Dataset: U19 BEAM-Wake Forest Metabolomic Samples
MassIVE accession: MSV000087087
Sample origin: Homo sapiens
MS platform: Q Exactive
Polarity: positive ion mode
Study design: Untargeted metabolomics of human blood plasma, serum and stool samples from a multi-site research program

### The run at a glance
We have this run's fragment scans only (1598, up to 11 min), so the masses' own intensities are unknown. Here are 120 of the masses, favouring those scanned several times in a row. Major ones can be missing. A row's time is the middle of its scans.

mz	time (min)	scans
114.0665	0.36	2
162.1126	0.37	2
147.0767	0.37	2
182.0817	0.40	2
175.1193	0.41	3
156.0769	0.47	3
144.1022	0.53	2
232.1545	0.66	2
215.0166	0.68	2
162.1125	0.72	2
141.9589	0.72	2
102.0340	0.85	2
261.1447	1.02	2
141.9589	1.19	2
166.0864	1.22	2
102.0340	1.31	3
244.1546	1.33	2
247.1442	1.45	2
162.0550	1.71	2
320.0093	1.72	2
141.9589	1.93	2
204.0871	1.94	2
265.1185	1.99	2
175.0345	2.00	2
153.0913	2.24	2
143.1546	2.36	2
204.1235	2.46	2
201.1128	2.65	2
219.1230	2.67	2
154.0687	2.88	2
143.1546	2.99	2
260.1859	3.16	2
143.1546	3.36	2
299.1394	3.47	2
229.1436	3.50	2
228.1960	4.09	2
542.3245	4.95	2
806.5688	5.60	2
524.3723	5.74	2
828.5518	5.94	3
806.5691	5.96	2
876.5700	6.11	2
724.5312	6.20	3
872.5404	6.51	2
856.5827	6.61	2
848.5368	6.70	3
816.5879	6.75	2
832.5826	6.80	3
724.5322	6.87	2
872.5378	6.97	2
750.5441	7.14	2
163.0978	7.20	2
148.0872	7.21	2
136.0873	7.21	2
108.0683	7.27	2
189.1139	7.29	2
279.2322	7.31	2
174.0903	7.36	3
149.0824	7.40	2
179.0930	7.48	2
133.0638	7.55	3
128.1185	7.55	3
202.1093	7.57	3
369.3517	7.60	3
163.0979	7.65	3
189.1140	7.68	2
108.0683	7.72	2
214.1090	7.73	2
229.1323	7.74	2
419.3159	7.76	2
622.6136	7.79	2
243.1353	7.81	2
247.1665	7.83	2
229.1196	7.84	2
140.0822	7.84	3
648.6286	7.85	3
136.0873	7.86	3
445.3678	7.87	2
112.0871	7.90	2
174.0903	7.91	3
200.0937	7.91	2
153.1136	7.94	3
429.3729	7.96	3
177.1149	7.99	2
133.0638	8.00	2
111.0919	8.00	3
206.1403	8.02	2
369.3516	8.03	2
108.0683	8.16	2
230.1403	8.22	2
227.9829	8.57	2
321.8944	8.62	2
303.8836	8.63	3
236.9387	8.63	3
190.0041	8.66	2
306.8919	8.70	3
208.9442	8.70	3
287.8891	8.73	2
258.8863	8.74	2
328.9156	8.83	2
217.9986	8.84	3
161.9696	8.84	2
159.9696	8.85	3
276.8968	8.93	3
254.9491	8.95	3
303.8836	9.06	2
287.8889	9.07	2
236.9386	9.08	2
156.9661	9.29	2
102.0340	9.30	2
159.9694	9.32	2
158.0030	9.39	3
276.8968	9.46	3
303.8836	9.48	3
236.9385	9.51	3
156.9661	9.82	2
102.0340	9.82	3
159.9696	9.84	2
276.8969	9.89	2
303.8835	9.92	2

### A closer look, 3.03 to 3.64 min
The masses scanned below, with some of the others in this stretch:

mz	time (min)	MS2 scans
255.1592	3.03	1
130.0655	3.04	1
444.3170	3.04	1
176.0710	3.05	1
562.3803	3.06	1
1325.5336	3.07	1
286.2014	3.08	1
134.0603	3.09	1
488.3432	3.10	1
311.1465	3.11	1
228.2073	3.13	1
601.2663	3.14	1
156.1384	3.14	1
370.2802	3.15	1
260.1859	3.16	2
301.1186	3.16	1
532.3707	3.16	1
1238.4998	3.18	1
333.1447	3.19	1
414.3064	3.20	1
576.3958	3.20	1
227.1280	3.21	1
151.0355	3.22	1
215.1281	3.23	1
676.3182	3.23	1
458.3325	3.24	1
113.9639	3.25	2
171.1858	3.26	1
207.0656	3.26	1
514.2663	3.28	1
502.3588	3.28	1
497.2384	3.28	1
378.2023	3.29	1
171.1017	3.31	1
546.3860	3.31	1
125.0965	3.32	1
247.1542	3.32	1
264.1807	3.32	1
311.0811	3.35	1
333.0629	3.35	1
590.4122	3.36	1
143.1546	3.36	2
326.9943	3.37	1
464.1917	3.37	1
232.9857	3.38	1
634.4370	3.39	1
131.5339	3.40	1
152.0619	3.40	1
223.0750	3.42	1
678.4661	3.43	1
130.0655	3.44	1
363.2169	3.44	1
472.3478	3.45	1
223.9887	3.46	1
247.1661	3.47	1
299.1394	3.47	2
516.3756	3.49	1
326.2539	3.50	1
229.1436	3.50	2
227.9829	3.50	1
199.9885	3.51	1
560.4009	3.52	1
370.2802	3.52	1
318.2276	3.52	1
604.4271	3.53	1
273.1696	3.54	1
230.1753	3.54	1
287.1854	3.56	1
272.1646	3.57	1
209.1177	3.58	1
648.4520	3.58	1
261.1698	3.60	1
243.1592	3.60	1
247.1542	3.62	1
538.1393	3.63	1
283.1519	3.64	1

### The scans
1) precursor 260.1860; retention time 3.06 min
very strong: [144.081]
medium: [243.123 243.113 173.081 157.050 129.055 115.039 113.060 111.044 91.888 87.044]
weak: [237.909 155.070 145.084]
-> Best ion formula, uncertain: C13H26NO4+. Confidence 0.61.
Peaks:
  87.044 = C4H7O2+
  111.044 = C6H7O2+
  113.060 = C6H9O2+
  115.039 = C5H7O3+
  129.055 = C6H9O3+
  144.081 = C10H10N+
  173.081 = C8H13O4+

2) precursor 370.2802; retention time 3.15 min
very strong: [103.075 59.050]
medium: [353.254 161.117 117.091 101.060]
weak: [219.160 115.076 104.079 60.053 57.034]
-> C17H40NO7+; most likely C17H36O7 as [M+NH4]+. No structure assigned. Confidence 0.97.
Structure candidates for C17H36O7 [M+NH4]+, most likely first:
  CC(O)COC(C)COC(C)COC(C)COC(C)COCCO (in silico) (0.10)
  CC(CO)OCC(C)OCC(C)OCC(C)OCC(C)OCCO (in silico) (0.03)
  something else (0.87)
Peaks:
  59.050 = C3H7O+
  101.060 = C5H9O2+
  103.075 = C5H11O2+
  117.091 = C6H13O2+
  161.117 = C8H17O3+
  353.254 = C17H37O7+

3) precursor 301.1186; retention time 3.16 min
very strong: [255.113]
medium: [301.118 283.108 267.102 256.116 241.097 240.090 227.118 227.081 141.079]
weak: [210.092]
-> The ion is C16H17N2O4+. Confidence 1.00.
Peaks:
  227.081 = C13H11N2O2+
  227.118 = C14H15N2O+
  241.097 = C14H13N2O2+
  255.113 = C15H15N2O2+
  283.108 = C16H15N2O3+
  301.118 = C16H17N2O4+ precursor

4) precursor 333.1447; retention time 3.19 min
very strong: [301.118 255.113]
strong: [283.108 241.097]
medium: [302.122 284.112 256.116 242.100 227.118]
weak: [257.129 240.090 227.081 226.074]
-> C17H21N2O5+; most likely C17H20N2O5 as [M+H]+. No structure assigned. Confidence 0.95.
Peaks:
  227.118 = C14H15N2O+
  241.097 = C14H13N2O2+
  255.113 = C15H15N2O2+
  283.108 = C16H15N2O3+
  301.118 = C16H17N2O4+

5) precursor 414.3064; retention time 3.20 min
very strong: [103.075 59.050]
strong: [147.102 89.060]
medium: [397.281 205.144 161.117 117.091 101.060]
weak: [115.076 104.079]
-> C19H44NO8+; most likely C19H40O8 as [M+NH4]+. No structure assigned. Confidence 0.96. Class: Organooxygen compounds.
Structure candidates for C19H40O8 [M+NH4]+, most likely first:
  CC(CO)OCC(C)OCC(C)OCC(C)OCC(C)OCCOCCO (in silico) (0.08)
  CC(O)COC(C)COC(C)COC(C)COC(C)COCCOCCO (in silico) (0.03)
  something else (0.89)
Peaks:
  59.050 = C3H7O+
  89.060 = C4H9O2+
  101.060 = C5H9O2+
  103.075 = C5H11O2+
  117.091 = C6H13O2+
  147.102 = C7H15O3+
  161.117 = C8H17O3+
  205.144 = C10H21O4+
  397.281 = C19H41O8+

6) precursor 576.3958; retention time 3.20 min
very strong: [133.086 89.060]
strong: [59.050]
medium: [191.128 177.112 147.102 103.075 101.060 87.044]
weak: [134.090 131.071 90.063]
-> C26H58NO12+; most likely C26H54O12 as [M+NH4]+. No structure assigned. Confidence 0.98. Class: Organooxygen compounds.
Structure candidates for C26H54O12 [M+NH4]+, most likely first:
  COCCOCCOCCOCCOCCOCCOCCOCCOCCOCCOCCOC(C)C (0.21)
  CCCOCCOCCOCCOCCOCCOCCOCCOCCOCCOCCOCCOC (0.09)
  CCCOCCOCCOCCOCC(COCCOCCOCCOC)OCCOCCOCCOC (0.04)
  something else (0.66)
Peaks:
  59.050 = C3H7O+
  87.044 = C4H7O2+
  89.060 = C4H9O2+
  101.060 = C5H9O2+
  103.075 = C5H11O2+
  133.086 = C6H13O3+
  147.102 = C7H15O3+
  177.112 = C8H17O4+
  191.128 = C9H19O4+

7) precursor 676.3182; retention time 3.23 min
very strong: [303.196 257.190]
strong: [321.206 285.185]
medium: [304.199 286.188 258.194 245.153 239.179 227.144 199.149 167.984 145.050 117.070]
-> C31H50NO15+; most likely C31H46O15 as [M+NH4]+. No structure assigned. Confidence 0.98.
Peaks:
  117.070 = C9H9+
  145.050 = C6H9O4+
  199.149 = C15H19+
  227.144 = C16H19O+
  245.153 = C16H21O2+
  257.190 = C18H25O+
  285.185 = C19H25O2+
  303.196 = C19H27O3+
  321.206 = C19H29O4+

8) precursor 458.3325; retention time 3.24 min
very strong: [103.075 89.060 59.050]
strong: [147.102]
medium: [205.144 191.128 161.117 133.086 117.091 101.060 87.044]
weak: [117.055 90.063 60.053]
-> C21H48NO9+; most likely C21H44O9 as [M+NH4]+. No structure assigned. Confidence 0.97.
Structure candidates for C21H44O9 [M+NH4]+, most likely first:
  CCCCOCCOCCOCCOCCOCCOCCOCCOCCOC (0.17)
  something else (0.83)
Peaks:
  59.050 = C3H7O+
  87.044 = C4H7O2+
  89.060 = C4H9O2+
  101.060 = C5H9O2+
  103.075 = C5H11O2+
  117.055 = C5H9O3+
  117.091 = C6H13O2+
  133.086 = C6H13O3+
  147.102 = C7H15O3+
  161.117 = C8H17O3+
  191.128 = C9H19O4+
  205.144 = C10H21O4+

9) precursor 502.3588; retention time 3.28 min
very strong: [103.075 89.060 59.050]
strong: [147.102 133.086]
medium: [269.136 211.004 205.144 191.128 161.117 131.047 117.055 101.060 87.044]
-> C23H52NO10+; most likely C23H48O10 as [M+NH4]+. No structure assigned. Confidence 0.96.
Structure candidates for C23H48O10 [M+NH4]+, most likely first:
  CCCCOCCOCCOCCOCCOCCOCCOCCOCCOCCOC (0.20)
  something else (0.80)
Peaks:
  59.050 = C3H7O+
  87.044 = C4H7O2+
  89.060 = C4H9O2+
  101.060 = C5H9O2+
  103.075 = C5H11O2+
  117.055 = C5H9O3+
  133.086 = C6H13O3+
  147.102 = C7H15O3+
  161.117 = C8H17O3+
  191.128 = C9H19O4+
  205.144 = C10H21O4+

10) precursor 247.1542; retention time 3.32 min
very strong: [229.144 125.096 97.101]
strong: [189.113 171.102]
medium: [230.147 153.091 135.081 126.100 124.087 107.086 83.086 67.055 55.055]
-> Level 3: related to the [M+H]+ ion of Azelaic acid, O=C(O)CCCCCCCC(=O)O, with +C3H6O (+58.0419 Da). Ion C12H23O5+, neutral C12H22O5. The formula is firmer than the structure.
Peaks:
  55.055 = C4H7+
  67.055 = C5H7+
  83.086 = C6H11+
  97.101 = C7H13+
  107.086 = C8H11+
  125.096 = C8H13O+
  135.081 = C9H11O+
  153.091 = C9H13O2+
  171.102 = C9H15O3+
  229.144 = C12H21O4+

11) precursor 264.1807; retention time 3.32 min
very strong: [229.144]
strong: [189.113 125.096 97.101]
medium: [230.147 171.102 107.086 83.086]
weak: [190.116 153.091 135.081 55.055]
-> Elutes with scan 10, and the two masses fit one molecule, C12H22O5, as [M+H]+ there and [M+NH4]+ here. [M+NH4]+ of C12H22O5; a weak lead is 9-(3-hydroxypropoxy)-9-oxononanoic acid, O=C(O)CCCCCCCC(=O)OCCCO or something close to it. Confidence 0.52.
Structure candidates for C12H22O5 [M+NH4]+, most likely first:
  9-(3-hydroxypropoxy)-9-oxononanoic acid, O=C(O)CCCCCCCC(=O)OCCCO (0.31)
  9-(2-hydroxypropoxy)-9-oxononanoic acid, CC(O)COC(=O)CCCCCCCC(=O)O (0.19)
  something else (0.50)
Peaks:
  55.055 = C4H7+
  83.086 = C6H11+
  97.101 = C7H13+
  107.086 = C8H11+
  125.096 = C8H13O+
  171.102 = C9H15O3+
  189.113 = C9H17O4+
  229.144 = C12H21O4+

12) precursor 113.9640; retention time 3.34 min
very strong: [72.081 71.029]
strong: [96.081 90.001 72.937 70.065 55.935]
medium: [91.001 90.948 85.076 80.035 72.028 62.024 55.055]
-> Likely iron adduct ion: FeC2H4NO+. This scan alone may not settle the call. Confidence 0.95.

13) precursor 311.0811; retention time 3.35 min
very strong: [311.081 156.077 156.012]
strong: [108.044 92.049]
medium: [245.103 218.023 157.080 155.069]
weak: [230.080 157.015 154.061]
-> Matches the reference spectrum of Sulfadimethoxine. Formula C12H14N4O4S, ion [M+H]+, structure O=S(=O)(Nc1cc(OC)nc(OC)n1)c1ccc(N)cc1. Could also be Sulfadoxine (COc1ncnc(NS(=O)(=O)c2ccc(N)cc2)c1OC).
Peaks:
  92.049 = C6H6N+
  108.044 = C6H6NO+
  154.061 = C6H8N3O2+
  156.012 = C6H6NO2S+
  156.077 = C6H10N3O2+
  218.023 = C6H8N3O4S+
  245.103 = C12H13N4O2+
  311.081 = C12H15N4O4S+ precursor

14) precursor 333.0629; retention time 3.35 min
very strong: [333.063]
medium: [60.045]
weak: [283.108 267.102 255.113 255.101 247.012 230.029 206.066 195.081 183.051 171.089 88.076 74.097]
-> Elutes with scan 13, and together they fit one molecule, C12H14N4O4S, as [M+H]+ there and [M+Na]+ here. [M+Na]+ of C12H14N4O4S, probably Sulfadimethoxine, COc1cc(NS(=O)(=O)c2ccc(N)cc2)nc(OC)n1. Confidence 0.74. Class: Benzene and substituted derivatives. Another ion of the same compound would help confirm this.
Peaks:
  60.045 = C2H6NO+
  88.076 = C4H10NO+
  171.089 = C9H12N2Na+
  183.051 = C6H7N4O3+
  333.063 = C12H14N4NaO4S+ precursor

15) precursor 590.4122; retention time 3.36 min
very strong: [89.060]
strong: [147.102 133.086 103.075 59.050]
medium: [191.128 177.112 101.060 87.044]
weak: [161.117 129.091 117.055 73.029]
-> C27H60NO12+; most likely C27H56O12 as [M+NH4]+. No structure assigned. Confidence 0.97.
Peaks:
  59.050 = C3H7O+
  87.044 = C4H7O2+
  89.060 = C4H9O2+
  101.060 = C5H9O2+
  103.075 = C5H11O2+
  117.055 = C5H9O3+
  133.086 = C6H13O3+
  147.102 = C7H15O3+
  177.112 = C8H17O4+
  191.128 = C9H19O4+

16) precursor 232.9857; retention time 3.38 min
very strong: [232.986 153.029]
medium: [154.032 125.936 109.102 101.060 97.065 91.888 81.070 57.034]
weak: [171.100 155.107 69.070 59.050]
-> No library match. No formula scored well. Precursor loses SO3 to 153.029. Low-mass fragments fit 57.034 C3H5O+.

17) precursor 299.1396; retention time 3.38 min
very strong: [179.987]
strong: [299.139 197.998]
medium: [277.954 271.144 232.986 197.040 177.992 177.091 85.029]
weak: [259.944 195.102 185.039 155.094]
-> Best ion formula, uncertain: C17H19N2O3+. This scan alone may not settle the call. Some main peaks are unassigned, so the spectrum may be mixed.

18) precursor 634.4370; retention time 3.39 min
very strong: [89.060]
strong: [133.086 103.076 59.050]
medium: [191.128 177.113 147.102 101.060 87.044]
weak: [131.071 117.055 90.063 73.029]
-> C29H64NO13+; most likely C29H60O13 as [M+NH4]+. No structure assigned. Confidence 0.94. Class: Organooxygen compounds.
Peaks:
  59.050 = C3H7O+
  87.044 = C4H7O2+
  89.060 = C4H9O2+
  101.060 = C5H9O2+
  103.076 = C5H11O2+
  117.055 = C5H9O3+
  131.071 = C6H11O3+
  133.086 = C6H13O3+
  147.102 = C7H15O3+
  177.113 = C8H17O4+
  191.128 = C9H19O4+

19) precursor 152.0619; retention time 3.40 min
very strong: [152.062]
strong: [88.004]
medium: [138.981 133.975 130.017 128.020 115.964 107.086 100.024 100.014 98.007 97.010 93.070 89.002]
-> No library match. No formula scored well.

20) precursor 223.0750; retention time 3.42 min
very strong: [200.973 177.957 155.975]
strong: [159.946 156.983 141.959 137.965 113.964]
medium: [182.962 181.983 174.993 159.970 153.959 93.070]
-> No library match. No formula scored well. Low-mass fragments fit 93.070 C7H9+.

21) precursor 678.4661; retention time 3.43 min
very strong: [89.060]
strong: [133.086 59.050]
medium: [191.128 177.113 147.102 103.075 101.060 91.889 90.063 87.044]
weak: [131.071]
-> C31H68NO14+; most likely C31H64O14 as [M+NH4]+. No structure assigned. Confidence 0.94.
Peaks:
  59.050 = C3H7O+
  87.044 = C4H7O2+
  89.060 = C4H9O2+
  101.060 = C5H9O2+
  103.075 = C5H11O2+
  133.086 = C6H13O3+
  147.102 = C7H15O3+
  177.113 = C8H17O4+
  191.128 = C9H19O4+

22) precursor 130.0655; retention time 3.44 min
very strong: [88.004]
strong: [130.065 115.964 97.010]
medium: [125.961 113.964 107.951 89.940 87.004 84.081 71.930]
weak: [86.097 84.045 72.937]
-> The ion is C9H8N+. Possibly formed in the source. Some main peaks are unassigned, so the spectrum may be mixed.

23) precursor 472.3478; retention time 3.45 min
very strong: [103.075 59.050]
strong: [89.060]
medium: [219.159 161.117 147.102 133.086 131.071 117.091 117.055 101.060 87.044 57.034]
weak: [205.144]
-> C22H50NO9+; most likely C22H46O9 as [M+NH4]+. No structure assigned. Confidence 0.93. Class: Organooxygen compounds.
Peaks:
  57.034 = C3H5O+
  59.050 = C3H7O+
  87.044 = C4H7O2+
  89.060 = C4H9O2+
  101.060 = C5H9O2+
  103.075 = C5H11O2+
  117.055 = C5H9O3+
  117.091 = C6H13O2+
  131.071 = C6H11O3+
  133.086 = C6H13O3+
  147.102 = C7H15O3+
  161.117 = C8H17O3+
  205.144 = C10H21O4+
  219.159 = C11H23O4+

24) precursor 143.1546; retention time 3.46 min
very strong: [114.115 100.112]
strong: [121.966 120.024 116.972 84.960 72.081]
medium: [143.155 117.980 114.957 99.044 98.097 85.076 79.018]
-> C8H19N2+; most likely C8H18N2 as [M+H]+. No structure assigned. Confidence 0.84.
Peaks:
  72.081 = C4H10N+
  85.076 = C4H9N2+
  98.097 = C6H12N+
  100.112 = C6H14N+
  143.155 = C8H19N2+ precursor

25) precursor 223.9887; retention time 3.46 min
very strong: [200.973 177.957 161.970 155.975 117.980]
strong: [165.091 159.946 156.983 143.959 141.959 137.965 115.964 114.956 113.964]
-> Likely inorganic or metal-containing ion. Confidence 0.80.

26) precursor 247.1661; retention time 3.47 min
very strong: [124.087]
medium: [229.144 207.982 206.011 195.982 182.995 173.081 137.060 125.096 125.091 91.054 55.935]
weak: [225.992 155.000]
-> The ion at 124.087 would be the monomer if this is a proton-bound dimer. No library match. No formula scored well. Low-mass fragments fit 173.081 C8H13O4+, 125.096 C8H13O+, 124.087 C6H10N3+.

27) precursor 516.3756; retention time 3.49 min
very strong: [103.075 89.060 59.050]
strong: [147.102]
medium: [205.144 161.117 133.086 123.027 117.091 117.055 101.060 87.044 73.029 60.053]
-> C24H54NO10+; most likely C24H50O10 as [M+NH4]+. No structure assigned. This scan alone may not settle the call. Confidence 0.80.
Peaks:
  59.050 = C3H7O+
  73.029 = C3H5O2+
  87.044 = C4H7O2+
  89.060 = C4H9O2+
  101.060 = C5H9O2+
  103.075 = C5H11O2+
  117.055 = C5H9O3+
  117.091 = C6H13O2+
  133.086 = C6H13O3+
  147.102 = C7H15O3+
  161.117 = C8H17O3+
  205.144 = C10H21O4+

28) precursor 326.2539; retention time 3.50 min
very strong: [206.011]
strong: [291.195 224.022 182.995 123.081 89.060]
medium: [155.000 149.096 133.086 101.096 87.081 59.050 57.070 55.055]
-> The ion is C15H36NO6+. This scan alone may not settle the call. Some main peaks are unassigned, so the spectrum may be mixed.

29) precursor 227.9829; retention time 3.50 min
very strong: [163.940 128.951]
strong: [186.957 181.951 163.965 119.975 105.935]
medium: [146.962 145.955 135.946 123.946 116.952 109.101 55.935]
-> Likely iron adduct ion: FeC6H8N2O4+. Confidence 0.90.

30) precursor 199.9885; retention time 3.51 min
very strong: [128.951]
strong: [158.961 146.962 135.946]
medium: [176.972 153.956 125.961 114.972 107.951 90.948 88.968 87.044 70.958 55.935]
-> Likely inorganic or metal-containing ion. Confidence 0.80.

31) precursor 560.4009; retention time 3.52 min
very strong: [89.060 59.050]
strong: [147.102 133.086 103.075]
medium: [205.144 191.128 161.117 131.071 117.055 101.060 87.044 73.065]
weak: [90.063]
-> C26H58NO11+; most likely C26H54O11 as [M+NH4]+. No structure assigned. Confidence 0.95.
Peaks:
  59.050 = C3H7O+
  73.065 = C4H9O+
  87.044 = C4H7O2+
  89.060 = C4H9O2+
  101.060 = C5H9O2+
  103.075 = C5H11O2+
  117.055 = C5H9O3+
  131.071 = C6H11O3+
  133.086 = C6H13O3+
  147.102 = C7H15O3+
  161.117 = C8H17O3+
  191.128 = C9H19O4+
  205.144 = C10H21O4+

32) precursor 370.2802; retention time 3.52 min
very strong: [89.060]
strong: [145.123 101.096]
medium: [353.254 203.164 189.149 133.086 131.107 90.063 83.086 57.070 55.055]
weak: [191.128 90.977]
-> C17H40NO7+; most likely C17H36O7 as [M+NH4]+. No structure assigned. Confidence 0.99.
Structure candidates for C17H36O7 [M+NH4]+, most likely first:
  CCCCOCCOCCOCCCOCCOCCOCCO (in silico) (0.12)
  CCCCOCCOCCOCCOCCCOCCOCCO (in silico) (0.05)
  CCCCCOCCOCCOCCOCCOCCOCCO (0.03)
  something else (0.80)
Peaks:
  55.055 = C4H7+
  57.070 = C4H9+
  83.086 = C6H11+
  89.060 = C4H9O2+
  101.096 = C6H13O+
  131.107 = C7H15O2+
  133.086 = C6H13O3+
  145.123 = C8H17O2+
  189.149 = C10H21O3+
  203.164 = C11H23O3+
  353.254 = C17H37O7+

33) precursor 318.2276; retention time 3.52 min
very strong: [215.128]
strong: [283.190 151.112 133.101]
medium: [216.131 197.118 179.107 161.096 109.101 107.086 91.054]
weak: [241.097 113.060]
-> C16H32NO5+; most likely C16H28O5 as [M+NH4]+. No structure assigned. Confidence 0.93.
Peaks:
  91.054 = C7H7+
  107.086 = C8H11+
  109.101 = C8H13+
  133.101 = C10H13+
  151.112 = C10H15O+
  161.096 = C11H13O+
  215.128 = C11H19O4+
  283.190 = C16H27O4+

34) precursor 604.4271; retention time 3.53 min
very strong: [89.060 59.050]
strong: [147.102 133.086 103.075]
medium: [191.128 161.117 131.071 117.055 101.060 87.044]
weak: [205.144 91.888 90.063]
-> C28H62NO12+; most likely C28H58O12 as [M+NH4]+. No structure assigned. Confidence 0.94. Class: Organooxygen compounds.
Peaks:
  59.050 = C3H7O+
  87.044 = C4H7O2+
  89.060 = C4H9O2+
  101.060 = C5H9O2+
  103.075 = C5H11O2+
  117.055 = C5H9O3+
  131.071 = C6H11O3+
  133.086 = C6H13O3+
  147.102 = C7H15O3+
  161.117 = C8H17O3+
  191.128 = C9H19O4+
  205.144 = C10H21O4+

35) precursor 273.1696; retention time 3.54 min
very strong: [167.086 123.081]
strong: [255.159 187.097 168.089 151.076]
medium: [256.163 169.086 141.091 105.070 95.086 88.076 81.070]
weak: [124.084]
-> The ion is C14H25O5+. This scan alone may not settle the call. Some main peaks are unassigned, so the spectrum may be mixed.

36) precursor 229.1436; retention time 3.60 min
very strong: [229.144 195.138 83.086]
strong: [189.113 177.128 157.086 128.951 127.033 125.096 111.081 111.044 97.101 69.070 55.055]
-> The ion is C12H21O4+. Confidence 0.91.
Peaks:
  55.055 = C4H7+
  69.070 = C5H9+
  83.086 = C6H11+
  97.101 = C7H13+
  111.044 = C6H7O2+
  111.081 = C7H11O+
  125.096 = C8H13O+
  157.086 = C8H13O3+
  189.113 = C9H17O4+
  229.144 = C12H21O4+ precursor

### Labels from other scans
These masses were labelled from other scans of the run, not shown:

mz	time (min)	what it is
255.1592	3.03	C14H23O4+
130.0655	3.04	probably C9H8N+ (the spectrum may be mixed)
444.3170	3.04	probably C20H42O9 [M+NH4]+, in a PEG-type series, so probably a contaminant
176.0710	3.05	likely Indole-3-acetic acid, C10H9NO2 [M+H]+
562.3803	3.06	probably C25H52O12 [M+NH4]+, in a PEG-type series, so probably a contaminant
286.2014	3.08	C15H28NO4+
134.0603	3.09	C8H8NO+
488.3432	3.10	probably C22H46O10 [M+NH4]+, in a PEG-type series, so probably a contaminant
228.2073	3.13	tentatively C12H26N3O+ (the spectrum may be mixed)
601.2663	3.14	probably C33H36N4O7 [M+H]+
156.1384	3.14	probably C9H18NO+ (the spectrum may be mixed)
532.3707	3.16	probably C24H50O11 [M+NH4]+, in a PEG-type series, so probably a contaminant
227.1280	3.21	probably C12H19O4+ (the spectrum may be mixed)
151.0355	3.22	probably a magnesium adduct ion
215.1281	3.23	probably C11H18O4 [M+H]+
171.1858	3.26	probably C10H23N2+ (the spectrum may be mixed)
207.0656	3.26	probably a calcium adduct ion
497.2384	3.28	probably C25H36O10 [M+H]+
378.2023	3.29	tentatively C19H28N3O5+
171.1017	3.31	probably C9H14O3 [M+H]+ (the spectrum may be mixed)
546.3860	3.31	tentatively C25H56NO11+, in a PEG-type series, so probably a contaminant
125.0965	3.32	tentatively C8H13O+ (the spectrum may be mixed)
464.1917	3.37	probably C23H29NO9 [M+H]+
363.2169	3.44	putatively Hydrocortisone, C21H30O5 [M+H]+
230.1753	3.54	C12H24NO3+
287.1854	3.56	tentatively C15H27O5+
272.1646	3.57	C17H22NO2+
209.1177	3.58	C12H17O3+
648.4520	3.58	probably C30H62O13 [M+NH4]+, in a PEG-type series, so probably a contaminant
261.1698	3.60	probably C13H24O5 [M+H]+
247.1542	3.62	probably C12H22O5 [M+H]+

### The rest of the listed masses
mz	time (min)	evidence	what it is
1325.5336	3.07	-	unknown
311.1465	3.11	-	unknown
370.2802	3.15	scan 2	probably C17H36O7 [M+NH4]+, in a PEG-type series, so probably a contaminant
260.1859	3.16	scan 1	tentatively C13H26NO4+
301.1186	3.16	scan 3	C16H17N2O4+
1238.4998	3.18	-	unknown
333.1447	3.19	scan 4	probably C17H20N2O5 [M+H]+
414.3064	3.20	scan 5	probably C19H40O8 [M+NH4]+, in a PEG-type series, so probably a contaminant
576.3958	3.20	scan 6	probably C26H54O12 [M+NH4]+, in a PEG-type series, so probably a contaminant
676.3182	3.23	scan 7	probably C31H46O15 [M+NH4]+
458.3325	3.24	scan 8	probably C21H44O9 [M+NH4]+, in a PEG-type series, so probably a contaminant
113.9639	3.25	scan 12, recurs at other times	probably an iron adduct ion (perhaps background, or a peak's tail)
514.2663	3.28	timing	probably [M+NH4]+ of the molecule that gives 497.2384 (C25H36O10)
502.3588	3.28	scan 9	probably C23H48O10 [M+NH4]+, in a PEG-type series, so probably a contaminant
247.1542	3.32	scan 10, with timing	probably [M+H]+ of the molecule that gives 264.1807 (tentatively 9-(3-hydroxypropoxy)-9-oxononanoic acid or an isomer), usually a lab contaminant
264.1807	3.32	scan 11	tentatively 9-(3-hydroxypropoxy)-9-oxononanoic acid or an isomer, C12H22O5 [M+NH4]+, usually a lab contaminant
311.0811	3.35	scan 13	putatively Sulfadimethoxine or an isomer, C12H14N4O4S [M+H]+, often an added standard
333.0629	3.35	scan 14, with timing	probably [M+Na]+ of the molecule that gives 311.0811 (putatively Sulfadimethoxine or an isomer), often an added standard
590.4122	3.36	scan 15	probably C27H56O12 [M+NH4]+, in a PEG-type series, so probably a contaminant
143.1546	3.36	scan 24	probably C8H18N2 [M+H]+
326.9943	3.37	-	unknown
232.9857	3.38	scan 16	unknown
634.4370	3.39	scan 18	probably C29H60O13 [M+NH4]+, in a PEG-type series, so probably a contaminant
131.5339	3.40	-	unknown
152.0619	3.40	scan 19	unknown
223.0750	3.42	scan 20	unknown
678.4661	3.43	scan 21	probably C31H64O14 [M+NH4]+
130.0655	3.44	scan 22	probably C9H8N+ (the spectrum may be mixed)
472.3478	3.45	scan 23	probably C22H46O9 [M+NH4]+, in a PEG-type series, so probably a contaminant
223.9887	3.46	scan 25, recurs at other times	probably an inorganic or metal-containing ion (perhaps background, or a peak's tail)
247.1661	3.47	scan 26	unknown
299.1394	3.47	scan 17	tentatively C17H19N2O3+ (the spectrum may be mixed)
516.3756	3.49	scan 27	probably C24H50O10 [M+NH4]+, in a PEG-type series, so probably a contaminant
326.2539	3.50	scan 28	probably C15H36NO6+ (the spectrum may be mixed), in a PEG-type series, so probably a contaminant
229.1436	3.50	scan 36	C12H21O4+
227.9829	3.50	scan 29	probably an iron adduct ion
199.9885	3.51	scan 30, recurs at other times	probably an inorganic or metal-containing ion (perhaps background, or a peak's tail)
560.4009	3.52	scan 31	probably C26H54O11 [M+NH4]+, in a PEG-type series, so probably a contaminant
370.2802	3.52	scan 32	probably C17H36O7 [M+NH4]+, in a PEG-type series, so probably a contaminant
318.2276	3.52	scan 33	probably C16H28O5 [M+NH4]+
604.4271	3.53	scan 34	probably C28H58O12 [M+NH4]+, in a PEG-type series, so probably a contaminant
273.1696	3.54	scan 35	probably C14H25O5+ (the spectrum may be mixed)
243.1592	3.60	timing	probably [M+H-H2O]+ of the molecule that gives 261.1698 (C13H24O5)
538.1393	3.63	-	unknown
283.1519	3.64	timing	probably [M+Na]+ of the molecule that gives 261.1698 (C13H24O5)

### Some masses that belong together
- At 3.28 min, 2 masses probably come from one molecule, C25H36O10: 497.2384 [M+H]+ and 514.2663 [M+NH4]+.
- At 3.32 min, 2 masses probably come from one molecule, tentatively 9-(3-hydroxypropoxy)-9-oxononanoic acid or an isomer (C12H22O5), usually a lab contaminant: 264.1807 [M+NH4]+ and 247.1542 [M+H]+.
- At 3.35 min, 2 masses probably come from one molecule, putatively Sulfadimethoxine or an isomer (C12H14N4O4S), often an added standard: 311.0811 [M+H]+ and 333.0629 [M+Na]+.
- At 3.60 min, 3 masses probably come from one molecule, C13H24O5: 261.1698 [M+H]+, 283.1519 [M+Na]+ and 243.1592 [M+H-H2O]+.